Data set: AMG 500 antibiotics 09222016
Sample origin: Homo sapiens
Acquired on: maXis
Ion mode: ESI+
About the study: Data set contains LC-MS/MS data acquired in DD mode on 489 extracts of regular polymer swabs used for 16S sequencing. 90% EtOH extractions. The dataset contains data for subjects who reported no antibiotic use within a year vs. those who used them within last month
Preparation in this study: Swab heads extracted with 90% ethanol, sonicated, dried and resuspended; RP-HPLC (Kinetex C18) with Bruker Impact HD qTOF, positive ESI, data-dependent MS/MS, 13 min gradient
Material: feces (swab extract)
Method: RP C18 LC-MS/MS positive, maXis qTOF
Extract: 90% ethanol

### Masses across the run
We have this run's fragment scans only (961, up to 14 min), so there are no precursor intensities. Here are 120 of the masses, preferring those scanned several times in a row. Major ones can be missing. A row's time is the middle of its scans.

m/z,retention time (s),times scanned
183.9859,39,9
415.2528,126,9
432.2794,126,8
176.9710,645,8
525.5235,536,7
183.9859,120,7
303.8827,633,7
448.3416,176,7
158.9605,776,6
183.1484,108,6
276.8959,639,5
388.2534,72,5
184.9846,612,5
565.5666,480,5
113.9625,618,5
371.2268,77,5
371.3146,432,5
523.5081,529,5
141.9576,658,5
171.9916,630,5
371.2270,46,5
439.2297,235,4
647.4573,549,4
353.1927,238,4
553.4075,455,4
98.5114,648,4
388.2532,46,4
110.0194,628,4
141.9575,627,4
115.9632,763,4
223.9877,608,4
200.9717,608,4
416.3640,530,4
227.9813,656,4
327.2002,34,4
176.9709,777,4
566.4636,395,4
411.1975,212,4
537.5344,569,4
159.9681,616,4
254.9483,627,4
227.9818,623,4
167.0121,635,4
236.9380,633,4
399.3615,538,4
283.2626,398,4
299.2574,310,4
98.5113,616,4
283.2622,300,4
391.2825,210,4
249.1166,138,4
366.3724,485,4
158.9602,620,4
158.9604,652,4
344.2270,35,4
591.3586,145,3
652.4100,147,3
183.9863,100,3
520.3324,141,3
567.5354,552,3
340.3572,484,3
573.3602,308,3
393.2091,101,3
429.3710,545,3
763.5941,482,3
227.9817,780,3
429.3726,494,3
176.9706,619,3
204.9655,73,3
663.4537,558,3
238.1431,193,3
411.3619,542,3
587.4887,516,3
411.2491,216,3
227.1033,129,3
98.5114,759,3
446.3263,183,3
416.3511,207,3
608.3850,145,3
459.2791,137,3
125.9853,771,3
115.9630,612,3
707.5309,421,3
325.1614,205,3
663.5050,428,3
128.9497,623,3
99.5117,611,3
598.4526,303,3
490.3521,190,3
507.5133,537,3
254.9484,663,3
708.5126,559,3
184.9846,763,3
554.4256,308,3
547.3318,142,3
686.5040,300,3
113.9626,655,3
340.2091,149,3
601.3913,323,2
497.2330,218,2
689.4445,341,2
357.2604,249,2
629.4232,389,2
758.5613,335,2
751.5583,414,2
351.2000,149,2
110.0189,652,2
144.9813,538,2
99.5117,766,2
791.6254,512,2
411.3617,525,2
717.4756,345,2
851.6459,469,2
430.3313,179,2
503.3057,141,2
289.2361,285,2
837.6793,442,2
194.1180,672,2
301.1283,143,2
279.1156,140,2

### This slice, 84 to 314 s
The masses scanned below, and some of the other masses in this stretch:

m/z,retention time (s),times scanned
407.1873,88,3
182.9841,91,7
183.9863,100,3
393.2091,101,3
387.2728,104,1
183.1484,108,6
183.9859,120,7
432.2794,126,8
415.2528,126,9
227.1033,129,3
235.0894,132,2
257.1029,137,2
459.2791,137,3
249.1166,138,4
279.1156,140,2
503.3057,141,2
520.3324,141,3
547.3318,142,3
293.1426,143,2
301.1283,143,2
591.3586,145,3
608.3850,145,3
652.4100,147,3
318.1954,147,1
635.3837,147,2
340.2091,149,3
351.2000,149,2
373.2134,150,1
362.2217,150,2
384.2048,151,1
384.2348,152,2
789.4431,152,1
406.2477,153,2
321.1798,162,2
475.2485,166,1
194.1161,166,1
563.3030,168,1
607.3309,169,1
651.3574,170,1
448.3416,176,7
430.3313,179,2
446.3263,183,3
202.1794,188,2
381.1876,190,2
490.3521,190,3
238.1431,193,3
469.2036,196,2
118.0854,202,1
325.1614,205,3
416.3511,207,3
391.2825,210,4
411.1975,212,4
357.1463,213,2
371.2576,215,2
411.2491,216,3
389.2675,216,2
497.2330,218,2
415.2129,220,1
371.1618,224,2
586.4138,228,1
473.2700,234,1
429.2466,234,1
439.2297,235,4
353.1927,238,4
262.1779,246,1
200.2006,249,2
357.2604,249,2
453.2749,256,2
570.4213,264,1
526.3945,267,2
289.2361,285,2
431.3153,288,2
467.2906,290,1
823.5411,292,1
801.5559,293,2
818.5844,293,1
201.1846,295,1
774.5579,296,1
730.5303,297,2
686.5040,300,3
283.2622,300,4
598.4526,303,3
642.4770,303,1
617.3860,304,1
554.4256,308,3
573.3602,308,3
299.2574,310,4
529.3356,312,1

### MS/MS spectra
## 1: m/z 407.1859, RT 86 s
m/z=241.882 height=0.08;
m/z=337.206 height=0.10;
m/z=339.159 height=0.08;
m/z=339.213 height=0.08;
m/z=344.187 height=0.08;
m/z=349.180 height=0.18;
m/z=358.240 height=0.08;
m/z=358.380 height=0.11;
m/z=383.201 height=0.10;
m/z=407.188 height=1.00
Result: Tentative composition C25H27O5+.

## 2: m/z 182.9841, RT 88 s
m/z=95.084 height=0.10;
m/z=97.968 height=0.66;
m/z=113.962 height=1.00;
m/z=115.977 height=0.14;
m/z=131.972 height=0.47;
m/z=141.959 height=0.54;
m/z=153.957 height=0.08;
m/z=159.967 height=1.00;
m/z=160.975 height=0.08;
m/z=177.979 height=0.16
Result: Reads as inorganic or metal-containing ion.

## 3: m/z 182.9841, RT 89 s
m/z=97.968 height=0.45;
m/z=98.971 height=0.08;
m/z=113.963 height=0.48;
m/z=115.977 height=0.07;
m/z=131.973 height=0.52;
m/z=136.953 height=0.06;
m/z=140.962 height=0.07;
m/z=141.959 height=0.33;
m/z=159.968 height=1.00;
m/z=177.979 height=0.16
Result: Reads as inorganic or metal-containing ion.

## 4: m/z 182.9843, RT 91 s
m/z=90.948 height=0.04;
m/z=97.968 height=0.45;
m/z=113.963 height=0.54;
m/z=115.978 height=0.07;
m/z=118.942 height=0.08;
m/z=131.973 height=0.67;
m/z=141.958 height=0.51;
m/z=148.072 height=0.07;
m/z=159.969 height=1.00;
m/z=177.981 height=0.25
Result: Reads as inorganic or metal-containing ion.

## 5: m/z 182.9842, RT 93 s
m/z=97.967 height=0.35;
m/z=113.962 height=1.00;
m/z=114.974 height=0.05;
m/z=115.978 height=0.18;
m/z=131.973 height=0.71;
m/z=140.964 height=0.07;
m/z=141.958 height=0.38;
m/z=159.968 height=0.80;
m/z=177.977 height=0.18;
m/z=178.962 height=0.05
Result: Reads as inorganic or metal-containing ion.

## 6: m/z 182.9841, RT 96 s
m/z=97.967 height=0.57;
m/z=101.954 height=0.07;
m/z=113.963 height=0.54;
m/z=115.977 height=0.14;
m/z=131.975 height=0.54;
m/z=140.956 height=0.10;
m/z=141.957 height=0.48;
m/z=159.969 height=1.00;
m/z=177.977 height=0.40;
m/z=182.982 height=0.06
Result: Reads as inorganic or metal-containing ion.

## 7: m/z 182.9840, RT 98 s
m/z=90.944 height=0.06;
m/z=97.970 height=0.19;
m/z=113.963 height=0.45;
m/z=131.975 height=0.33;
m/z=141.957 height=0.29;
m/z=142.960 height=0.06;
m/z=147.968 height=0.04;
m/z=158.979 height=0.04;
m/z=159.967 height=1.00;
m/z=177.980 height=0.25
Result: Reads as inorganic or metal-containing ion.

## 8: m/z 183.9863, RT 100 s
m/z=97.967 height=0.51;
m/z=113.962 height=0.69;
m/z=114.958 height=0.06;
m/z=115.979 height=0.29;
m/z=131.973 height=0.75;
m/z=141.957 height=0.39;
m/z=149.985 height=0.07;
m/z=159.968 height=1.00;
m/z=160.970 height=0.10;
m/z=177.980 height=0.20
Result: Reads as inorganic or metal-containing ion.

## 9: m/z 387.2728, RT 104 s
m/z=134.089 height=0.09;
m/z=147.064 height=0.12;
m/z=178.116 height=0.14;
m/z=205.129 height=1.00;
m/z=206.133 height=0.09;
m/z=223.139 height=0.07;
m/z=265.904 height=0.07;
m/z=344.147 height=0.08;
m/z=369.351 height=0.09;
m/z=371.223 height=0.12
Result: The ion is C20H36N4NaO2+. A better scan would help confirm this.

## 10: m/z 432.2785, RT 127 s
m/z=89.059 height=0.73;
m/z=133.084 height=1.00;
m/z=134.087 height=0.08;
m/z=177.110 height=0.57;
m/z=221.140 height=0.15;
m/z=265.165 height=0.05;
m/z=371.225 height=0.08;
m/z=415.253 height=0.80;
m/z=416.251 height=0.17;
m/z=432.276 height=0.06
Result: Tentative composition C18H42NO10+. A better scan would help confirm this.

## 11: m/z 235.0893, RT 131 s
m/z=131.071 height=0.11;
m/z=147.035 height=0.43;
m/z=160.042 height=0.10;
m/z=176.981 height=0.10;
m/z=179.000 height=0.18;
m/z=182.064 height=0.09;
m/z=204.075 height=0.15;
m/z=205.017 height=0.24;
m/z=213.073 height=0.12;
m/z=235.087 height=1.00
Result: Unknown.

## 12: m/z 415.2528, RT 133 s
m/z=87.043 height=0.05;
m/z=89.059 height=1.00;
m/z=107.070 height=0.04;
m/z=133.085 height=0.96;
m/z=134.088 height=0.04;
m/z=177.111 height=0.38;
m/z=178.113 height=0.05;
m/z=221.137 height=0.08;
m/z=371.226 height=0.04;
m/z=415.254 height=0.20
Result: Neutral formula C18H38O10 ([M+H]+); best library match Nonaethylene glycol, SMILES OCCOCCOCCOCCOCCOCCOCCOCCOCCO.

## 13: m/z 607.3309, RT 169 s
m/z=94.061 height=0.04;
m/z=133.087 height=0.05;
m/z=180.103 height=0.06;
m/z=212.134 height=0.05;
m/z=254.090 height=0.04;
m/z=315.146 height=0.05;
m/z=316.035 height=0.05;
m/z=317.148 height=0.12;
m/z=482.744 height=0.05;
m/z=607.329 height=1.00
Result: Tentative composition C27H52NaO13+. This ion alone may not settle the call.

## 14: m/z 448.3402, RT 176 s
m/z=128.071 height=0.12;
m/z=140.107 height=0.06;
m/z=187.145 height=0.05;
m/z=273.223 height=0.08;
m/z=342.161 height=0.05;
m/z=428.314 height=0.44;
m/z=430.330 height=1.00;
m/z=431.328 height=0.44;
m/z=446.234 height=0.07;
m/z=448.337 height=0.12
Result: Tentative composition C27H46NO4+. A better scan would help confirm this.

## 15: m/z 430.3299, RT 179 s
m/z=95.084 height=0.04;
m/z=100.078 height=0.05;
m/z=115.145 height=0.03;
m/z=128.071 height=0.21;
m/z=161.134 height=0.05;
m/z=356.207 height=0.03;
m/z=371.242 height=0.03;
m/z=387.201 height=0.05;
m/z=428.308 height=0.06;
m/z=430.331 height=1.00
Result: The ion is C27H44NO3+. A better scan would help confirm this.

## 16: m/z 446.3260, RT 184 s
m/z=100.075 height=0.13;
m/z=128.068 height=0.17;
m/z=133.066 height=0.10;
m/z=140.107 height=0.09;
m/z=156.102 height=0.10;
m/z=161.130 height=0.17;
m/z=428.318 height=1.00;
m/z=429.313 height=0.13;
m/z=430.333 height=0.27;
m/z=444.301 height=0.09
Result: The ion is C27H44NO4+.

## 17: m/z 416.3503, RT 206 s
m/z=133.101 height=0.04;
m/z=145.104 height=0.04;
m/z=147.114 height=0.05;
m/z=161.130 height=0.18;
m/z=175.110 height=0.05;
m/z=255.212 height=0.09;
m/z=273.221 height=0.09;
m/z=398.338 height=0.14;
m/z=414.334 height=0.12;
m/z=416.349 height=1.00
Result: Tentative composition C27H46NO2+.

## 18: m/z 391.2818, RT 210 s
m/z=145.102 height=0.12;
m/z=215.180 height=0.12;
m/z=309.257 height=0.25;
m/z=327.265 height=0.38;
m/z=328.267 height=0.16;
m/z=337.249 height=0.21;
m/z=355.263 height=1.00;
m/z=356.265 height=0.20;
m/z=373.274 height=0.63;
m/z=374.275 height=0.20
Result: The ion is C24H39O4+. A better scan would help confirm this.

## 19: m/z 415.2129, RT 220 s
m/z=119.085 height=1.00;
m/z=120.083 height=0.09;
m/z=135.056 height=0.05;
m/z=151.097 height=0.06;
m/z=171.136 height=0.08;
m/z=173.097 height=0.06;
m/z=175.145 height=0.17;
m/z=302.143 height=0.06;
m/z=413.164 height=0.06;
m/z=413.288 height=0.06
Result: Tentative composition C24H31O6+.
Structure candidates for C24H30O6 [M+H]+, most likely first: 0.07 Dimethyldibenzylidene sorbitol, Cc1ccc(C2OC3COC(c4ccc(C)c(C)c4)OC3C(C(O)CO)O2)cc1C | 0.04 CCc1ccc(C2OC3COC(c4ccc(CC)cc4)OC3C(C(O)CO)O2)cc1 | 0.89 something else

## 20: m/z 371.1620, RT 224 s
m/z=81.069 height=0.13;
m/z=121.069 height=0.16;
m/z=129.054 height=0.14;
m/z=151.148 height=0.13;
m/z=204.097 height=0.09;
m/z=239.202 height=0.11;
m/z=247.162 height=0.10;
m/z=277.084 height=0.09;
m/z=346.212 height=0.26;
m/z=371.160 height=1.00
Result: Not annotated.

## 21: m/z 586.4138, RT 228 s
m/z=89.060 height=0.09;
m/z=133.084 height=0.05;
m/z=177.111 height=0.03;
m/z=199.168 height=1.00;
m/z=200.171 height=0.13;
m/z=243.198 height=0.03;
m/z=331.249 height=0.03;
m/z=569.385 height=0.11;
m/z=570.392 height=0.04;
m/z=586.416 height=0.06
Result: Precursor loses NH3 to 569.385.

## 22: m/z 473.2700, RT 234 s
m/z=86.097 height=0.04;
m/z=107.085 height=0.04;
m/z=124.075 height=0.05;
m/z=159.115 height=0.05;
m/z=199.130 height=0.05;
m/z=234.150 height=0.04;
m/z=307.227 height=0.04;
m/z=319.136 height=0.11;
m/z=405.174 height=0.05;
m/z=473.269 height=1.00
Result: No annotation.

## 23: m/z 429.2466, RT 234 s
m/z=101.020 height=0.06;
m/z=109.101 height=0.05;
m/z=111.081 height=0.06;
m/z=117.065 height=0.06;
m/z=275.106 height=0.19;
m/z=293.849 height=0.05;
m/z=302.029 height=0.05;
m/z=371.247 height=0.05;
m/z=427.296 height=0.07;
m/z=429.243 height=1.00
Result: No confident match or formula.

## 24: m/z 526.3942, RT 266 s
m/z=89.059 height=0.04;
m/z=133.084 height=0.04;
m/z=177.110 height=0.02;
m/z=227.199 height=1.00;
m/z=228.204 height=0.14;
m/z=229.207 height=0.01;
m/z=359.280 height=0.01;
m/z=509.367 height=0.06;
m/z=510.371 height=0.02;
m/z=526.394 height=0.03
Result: Likely CCCCCCCCCCCC(=O)OCCOCCOCCOCCOCCOCCOCCO or a close isomer (C26H52O9, [M+NH4]+). Likely class: Fatty Acyls.

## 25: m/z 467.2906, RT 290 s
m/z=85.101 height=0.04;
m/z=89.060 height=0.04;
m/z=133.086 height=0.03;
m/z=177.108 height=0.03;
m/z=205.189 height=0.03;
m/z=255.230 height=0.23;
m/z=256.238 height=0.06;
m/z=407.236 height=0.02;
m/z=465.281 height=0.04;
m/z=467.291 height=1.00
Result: Unknown.

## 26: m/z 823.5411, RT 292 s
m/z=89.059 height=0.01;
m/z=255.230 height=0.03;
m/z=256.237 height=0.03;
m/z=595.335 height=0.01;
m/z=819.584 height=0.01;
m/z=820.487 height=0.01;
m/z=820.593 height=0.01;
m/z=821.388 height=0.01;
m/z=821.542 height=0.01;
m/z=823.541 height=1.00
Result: Tentative composition C40H80NaO15+. This ion alone may not settle the call.

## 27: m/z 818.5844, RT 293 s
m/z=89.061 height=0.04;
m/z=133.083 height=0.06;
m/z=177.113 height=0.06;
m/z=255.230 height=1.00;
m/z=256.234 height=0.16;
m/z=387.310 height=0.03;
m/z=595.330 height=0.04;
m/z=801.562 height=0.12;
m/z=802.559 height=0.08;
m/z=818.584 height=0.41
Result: Tentative composition C40H84NO15+. This ion alone may not settle the call.

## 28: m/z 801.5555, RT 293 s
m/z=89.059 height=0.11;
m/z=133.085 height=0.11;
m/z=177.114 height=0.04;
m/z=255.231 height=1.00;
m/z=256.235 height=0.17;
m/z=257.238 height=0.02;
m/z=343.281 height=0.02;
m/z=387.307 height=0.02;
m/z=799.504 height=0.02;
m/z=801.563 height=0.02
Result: Likely CCCCCCCCCCCCCC(=O)OCCOCCOCCOCCOCCOCCOCCOCCOCCOCCOCCOCCOCCO or a close isomer (C40H80O15, [M+H]+).

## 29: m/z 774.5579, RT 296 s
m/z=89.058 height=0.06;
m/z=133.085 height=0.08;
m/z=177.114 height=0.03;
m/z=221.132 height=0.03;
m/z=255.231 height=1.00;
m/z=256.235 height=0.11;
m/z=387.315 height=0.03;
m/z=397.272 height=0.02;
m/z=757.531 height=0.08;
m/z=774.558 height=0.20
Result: Tentatively CCCCCCCCCCCCCC(=O)OCCOCCOCCOCCOCCOCCOCCOCCOCCOCCOCCOCCO or a related isomer (C38H76O14, [M+NH4]+).

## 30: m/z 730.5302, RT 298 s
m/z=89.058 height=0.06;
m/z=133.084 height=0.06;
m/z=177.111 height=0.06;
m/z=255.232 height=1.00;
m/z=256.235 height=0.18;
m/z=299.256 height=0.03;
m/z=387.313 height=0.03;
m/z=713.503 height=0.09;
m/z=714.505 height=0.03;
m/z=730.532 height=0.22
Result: Tentative composition C36H76NO13+. This ion alone may not settle the call.

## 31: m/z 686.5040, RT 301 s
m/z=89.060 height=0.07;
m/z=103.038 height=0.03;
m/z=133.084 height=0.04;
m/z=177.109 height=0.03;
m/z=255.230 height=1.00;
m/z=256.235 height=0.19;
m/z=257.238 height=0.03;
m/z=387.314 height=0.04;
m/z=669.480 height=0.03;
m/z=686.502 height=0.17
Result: Tentatively CCCCCCCCCCCCCC(=O)OCCOCCOCCOCCOCCOCCOCCOCCOCCOCCO or a related isomer (C34H68O12, [M+NH4]+).

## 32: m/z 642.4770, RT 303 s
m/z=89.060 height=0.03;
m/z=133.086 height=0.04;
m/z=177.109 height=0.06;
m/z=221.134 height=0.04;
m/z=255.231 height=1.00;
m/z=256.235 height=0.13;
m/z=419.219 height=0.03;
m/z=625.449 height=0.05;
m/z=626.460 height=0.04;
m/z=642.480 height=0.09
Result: Likely CCCCCCCCCCCCCC(=O)OCCOCCOCCOCCOCCOCCOCCOCCOCCO or a close isomer (C32H64O11, [M+NH4]+).

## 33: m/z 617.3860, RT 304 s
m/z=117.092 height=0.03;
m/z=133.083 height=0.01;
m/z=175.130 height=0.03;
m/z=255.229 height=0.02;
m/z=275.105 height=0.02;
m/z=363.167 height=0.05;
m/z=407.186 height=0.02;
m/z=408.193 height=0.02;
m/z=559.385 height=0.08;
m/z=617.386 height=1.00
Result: The ion is C30H58NaO11+. A better scan would help confirm this.

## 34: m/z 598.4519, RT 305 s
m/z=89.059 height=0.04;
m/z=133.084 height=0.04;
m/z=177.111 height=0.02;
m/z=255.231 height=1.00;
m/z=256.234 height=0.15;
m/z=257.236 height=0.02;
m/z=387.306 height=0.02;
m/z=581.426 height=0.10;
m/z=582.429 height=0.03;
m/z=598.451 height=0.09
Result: Likely CCCCCCCCCCCCCC(=O)OCCOCCOCCOCCOCCOCCOCCOCCO or a close isomer (C30H60O10, [M+NH4]+).

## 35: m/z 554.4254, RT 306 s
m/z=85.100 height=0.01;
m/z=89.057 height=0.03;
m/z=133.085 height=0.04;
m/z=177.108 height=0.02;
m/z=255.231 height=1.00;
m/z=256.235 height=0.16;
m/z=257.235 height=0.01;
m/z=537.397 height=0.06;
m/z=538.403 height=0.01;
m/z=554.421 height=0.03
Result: Likely CCCCCCCCCCCCCC(=O)OCCOCCOCCOCCOCCOCCOCCO or a close isomer (C28H56O9, [M+NH4]+). Likely class: Fatty Acyls.

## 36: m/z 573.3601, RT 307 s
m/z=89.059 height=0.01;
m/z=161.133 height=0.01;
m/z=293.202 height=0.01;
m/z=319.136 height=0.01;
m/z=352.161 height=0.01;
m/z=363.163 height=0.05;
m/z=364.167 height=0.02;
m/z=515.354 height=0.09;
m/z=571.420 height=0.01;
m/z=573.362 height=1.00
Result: C28H54NaO10+; most likely C28H54O10 as [M+Na]+. No structure assigned. A better scan would help confirm this.
Structure candidates for C28H54O10 [M+Na]+, most likely first: 0.18 CCCCCCCCCCCCCC(=O)OCCOCCOCCOCCOCCOCCOCC(=O)O (in silico) | 0.82 something else

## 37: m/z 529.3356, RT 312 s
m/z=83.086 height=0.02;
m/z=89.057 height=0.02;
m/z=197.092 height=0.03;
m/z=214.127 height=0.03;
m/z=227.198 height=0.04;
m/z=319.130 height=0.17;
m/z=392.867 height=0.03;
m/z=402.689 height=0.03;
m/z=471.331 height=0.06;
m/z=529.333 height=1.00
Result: The ion is C26H50NaO9+. A better scan would help confirm this.

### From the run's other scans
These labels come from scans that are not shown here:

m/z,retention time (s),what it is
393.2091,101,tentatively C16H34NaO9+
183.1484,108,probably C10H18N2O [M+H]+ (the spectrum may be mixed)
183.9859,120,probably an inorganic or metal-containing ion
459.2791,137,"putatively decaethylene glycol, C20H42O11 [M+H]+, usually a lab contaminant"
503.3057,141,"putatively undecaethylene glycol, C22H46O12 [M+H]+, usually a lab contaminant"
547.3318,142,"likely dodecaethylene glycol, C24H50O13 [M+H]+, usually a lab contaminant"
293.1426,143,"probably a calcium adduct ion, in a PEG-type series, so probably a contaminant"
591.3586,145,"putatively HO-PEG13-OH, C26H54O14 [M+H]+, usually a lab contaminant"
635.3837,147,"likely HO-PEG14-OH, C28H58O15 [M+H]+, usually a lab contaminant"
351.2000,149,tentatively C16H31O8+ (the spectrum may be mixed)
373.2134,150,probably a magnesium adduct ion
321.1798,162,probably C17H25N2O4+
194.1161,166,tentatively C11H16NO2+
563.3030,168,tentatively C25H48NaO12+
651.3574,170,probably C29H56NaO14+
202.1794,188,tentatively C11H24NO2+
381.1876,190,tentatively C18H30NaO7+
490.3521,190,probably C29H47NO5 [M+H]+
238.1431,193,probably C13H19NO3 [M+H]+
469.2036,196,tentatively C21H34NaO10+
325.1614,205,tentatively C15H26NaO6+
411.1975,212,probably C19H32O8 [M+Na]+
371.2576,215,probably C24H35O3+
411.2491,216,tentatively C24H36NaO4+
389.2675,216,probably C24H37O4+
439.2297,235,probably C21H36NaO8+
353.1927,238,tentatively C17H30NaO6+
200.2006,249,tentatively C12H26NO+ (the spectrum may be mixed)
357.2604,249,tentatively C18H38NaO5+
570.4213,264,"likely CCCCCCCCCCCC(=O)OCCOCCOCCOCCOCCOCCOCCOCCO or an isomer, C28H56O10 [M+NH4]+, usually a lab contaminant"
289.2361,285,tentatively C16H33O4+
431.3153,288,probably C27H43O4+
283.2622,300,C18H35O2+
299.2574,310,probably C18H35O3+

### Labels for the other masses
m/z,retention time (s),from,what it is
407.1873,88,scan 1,tentatively C25H27O5+
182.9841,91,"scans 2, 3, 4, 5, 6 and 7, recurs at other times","probably an inorganic or metal-containing ion (perhaps background, or a peak's tail)"
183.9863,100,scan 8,probably an inorganic or metal-containing ion
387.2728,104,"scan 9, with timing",probably [2M+Na]+ of the molecule that gives 183.1484 (C10H18N2O)
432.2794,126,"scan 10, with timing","probably [M+NH4]+ of the molecule that gives 415.2528 (putatively Nonaethylene glycol), usually a lab contaminant"
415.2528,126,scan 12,"putatively Nonaethylene glycol, C18H38O10 [M+H]+, usually a lab contaminant"
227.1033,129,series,"probably a PEG-type polymer or detergent, in a series 44.026 Da apart in neutral mass"
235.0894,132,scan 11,unknown
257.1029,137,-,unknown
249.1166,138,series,"probably a PEG-type polymer or detergent, in a series 44.026 Da apart in neutral mass"
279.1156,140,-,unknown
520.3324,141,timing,"probably [M+NH4]+ of the molecule that gives 503.3057 (putatively undecaethylene glycol), usually a lab contaminant"
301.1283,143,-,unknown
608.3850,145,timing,"probably [M+NH4]+ of the molecule that gives 591.3586 (putatively HO-PEG13-OH), usually a lab contaminant"
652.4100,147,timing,"probably [M+NH4]+ of the molecule that gives 635.3837 (likely HO-PEG14-OH), usually a lab contaminant"
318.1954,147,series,"probably a PEG-type polymer or detergent, in a series 44.026 Da apart in neutral mass"
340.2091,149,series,"probably a PEG-type polymer or detergent, in a series 44.026 Da apart in neutral mass"
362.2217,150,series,"probably a PEG-type polymer or detergent, in a series 44.026 Da apart in neutral mass"
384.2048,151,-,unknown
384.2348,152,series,"probably a PEG-type polymer or detergent, in a series 44.026 Da apart in neutral mass"
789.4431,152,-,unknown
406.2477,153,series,"probably a PEG-type polymer or detergent, in a series 44.026 Da apart in neutral mass"
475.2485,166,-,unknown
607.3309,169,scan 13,tentatively C27H52NaO13+
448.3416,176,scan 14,tentatively C27H46NO4+
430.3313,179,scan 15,probably C27H44NO3+
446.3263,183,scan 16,C27H44NO4+
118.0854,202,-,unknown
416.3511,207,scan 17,tentatively C27H46NO2+
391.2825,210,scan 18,probably C24H39O4+
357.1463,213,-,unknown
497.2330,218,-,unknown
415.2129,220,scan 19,tentatively C24H31O6+
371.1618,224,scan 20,unknown
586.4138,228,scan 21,unknown
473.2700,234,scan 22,unknown
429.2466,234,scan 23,unknown
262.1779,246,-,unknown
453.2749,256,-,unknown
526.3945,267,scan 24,"likely CCCCCCCCCCCC(=O)OCCOCCOCCOCCOCCOCCOCCO or an isomer, C26H52O9 [M+NH4]+, usually a lab contaminant"
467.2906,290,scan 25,unknown
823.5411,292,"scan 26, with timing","probably [M+Na]+ of the molecule that gives 801.5559 (C40H80O15), usually a lab contaminant"
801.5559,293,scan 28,"likely CCCCCCCCCCCCCC(=O)OCCOCCOCCOCCOCCOCCOCCOCCOCCOCCOCCOCCOCCO or an isomer, C40H80O15 [M+H]+, usually a lab contaminant"
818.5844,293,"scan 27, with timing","probably [M+NH4]+ of the molecule that gives 801.5559 (C40H80O15), usually a lab contaminant"
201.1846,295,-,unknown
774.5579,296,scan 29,"tentatively CCCCCCCCCCCCCC(=O)OCCOCCOCCOCCOCCOCCOCCOCCOCCOCCOCCOCCO or an isomer, C38H76O14 [M+NH4]+, usually a lab contaminant"
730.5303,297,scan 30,tentatively C36H76NO13+
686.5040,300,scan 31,"tentatively CCCCCCCCCCCCCC(=O)OCCOCCOCCOCCOCCOCCOCCOCCOCCOCCO or an isomer, C34H68O12 [M+NH4]+, usually a lab contaminant"
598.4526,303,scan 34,"likely CCCCCCCCCCCCCC(=O)OCCOCCOCCOCCOCCOCCOCCOCCO or an isomer, C30H60O10 [M+NH4]+, usually a lab contaminant"
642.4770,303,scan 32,"likely CCCCCCCCCCCCCC(=O)OCCOCCOCCOCCOCCOCCOCCOCCOCCO or an isomer, C32H64O11 [M+NH4]+, usually a lab contaminant"
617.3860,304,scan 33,probably C30H58NaO11+
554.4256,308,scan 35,"likely CCCCCCCCCCCCCC(=O)OCCOCCOCCOCCOCCOCCOCCO or an isomer, C28H56O9 [M+NH4]+, usually a lab contaminant"
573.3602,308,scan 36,probably C28H54O10 [M+Na]+
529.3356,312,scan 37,probably C26H50NaO9+

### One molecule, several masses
- At 108 s, 2 masses probably come from one molecule, C10H18N2O: 183.1484 [M+H]+ and 387.2728 [2M+Na]+.
- At 126 s, 2 masses probably come from one molecule, putatively Nonaethylene glycol (C18H38O10), usually a lab contaminant: 415.2528 [M+H]+ and 432.2794 [M+NH4]+.
- At 141 s, 2 masses probably come from one molecule, putatively undecaethylene glycol (C22H46O12), usually a lab contaminant: 503.3057 [M+H]+ and 520.3324 [M+NH4]+.
- At 145 s, 2 masses probably come from one molecule, putatively HO-PEG13-OH (C26H54O14), usually a lab contaminant: 591.3586 [M+H]+ and 608.3850 [M+NH4]+.
- At 147 s, 2 masses probably come from one molecule, likely HO-PEG14-OH (C28H58O15), usually a lab contaminant: 635.3837 [M+H]+ and 652.4100 [M+NH4]+.
- At 293 s, 3 masses probably come from one molecule, likely CCCCCCCCCCCCCC(=O)OCCOCCOCCOCCOCCOCCOCCOCCOCCOCCOCCOCCOCCO or an isomer (C40H80O15), usually a lab contaminant: 801.5559 [M+H]+, 823.5411 [M+Na]+ and 818.5844 [M+NH4]+.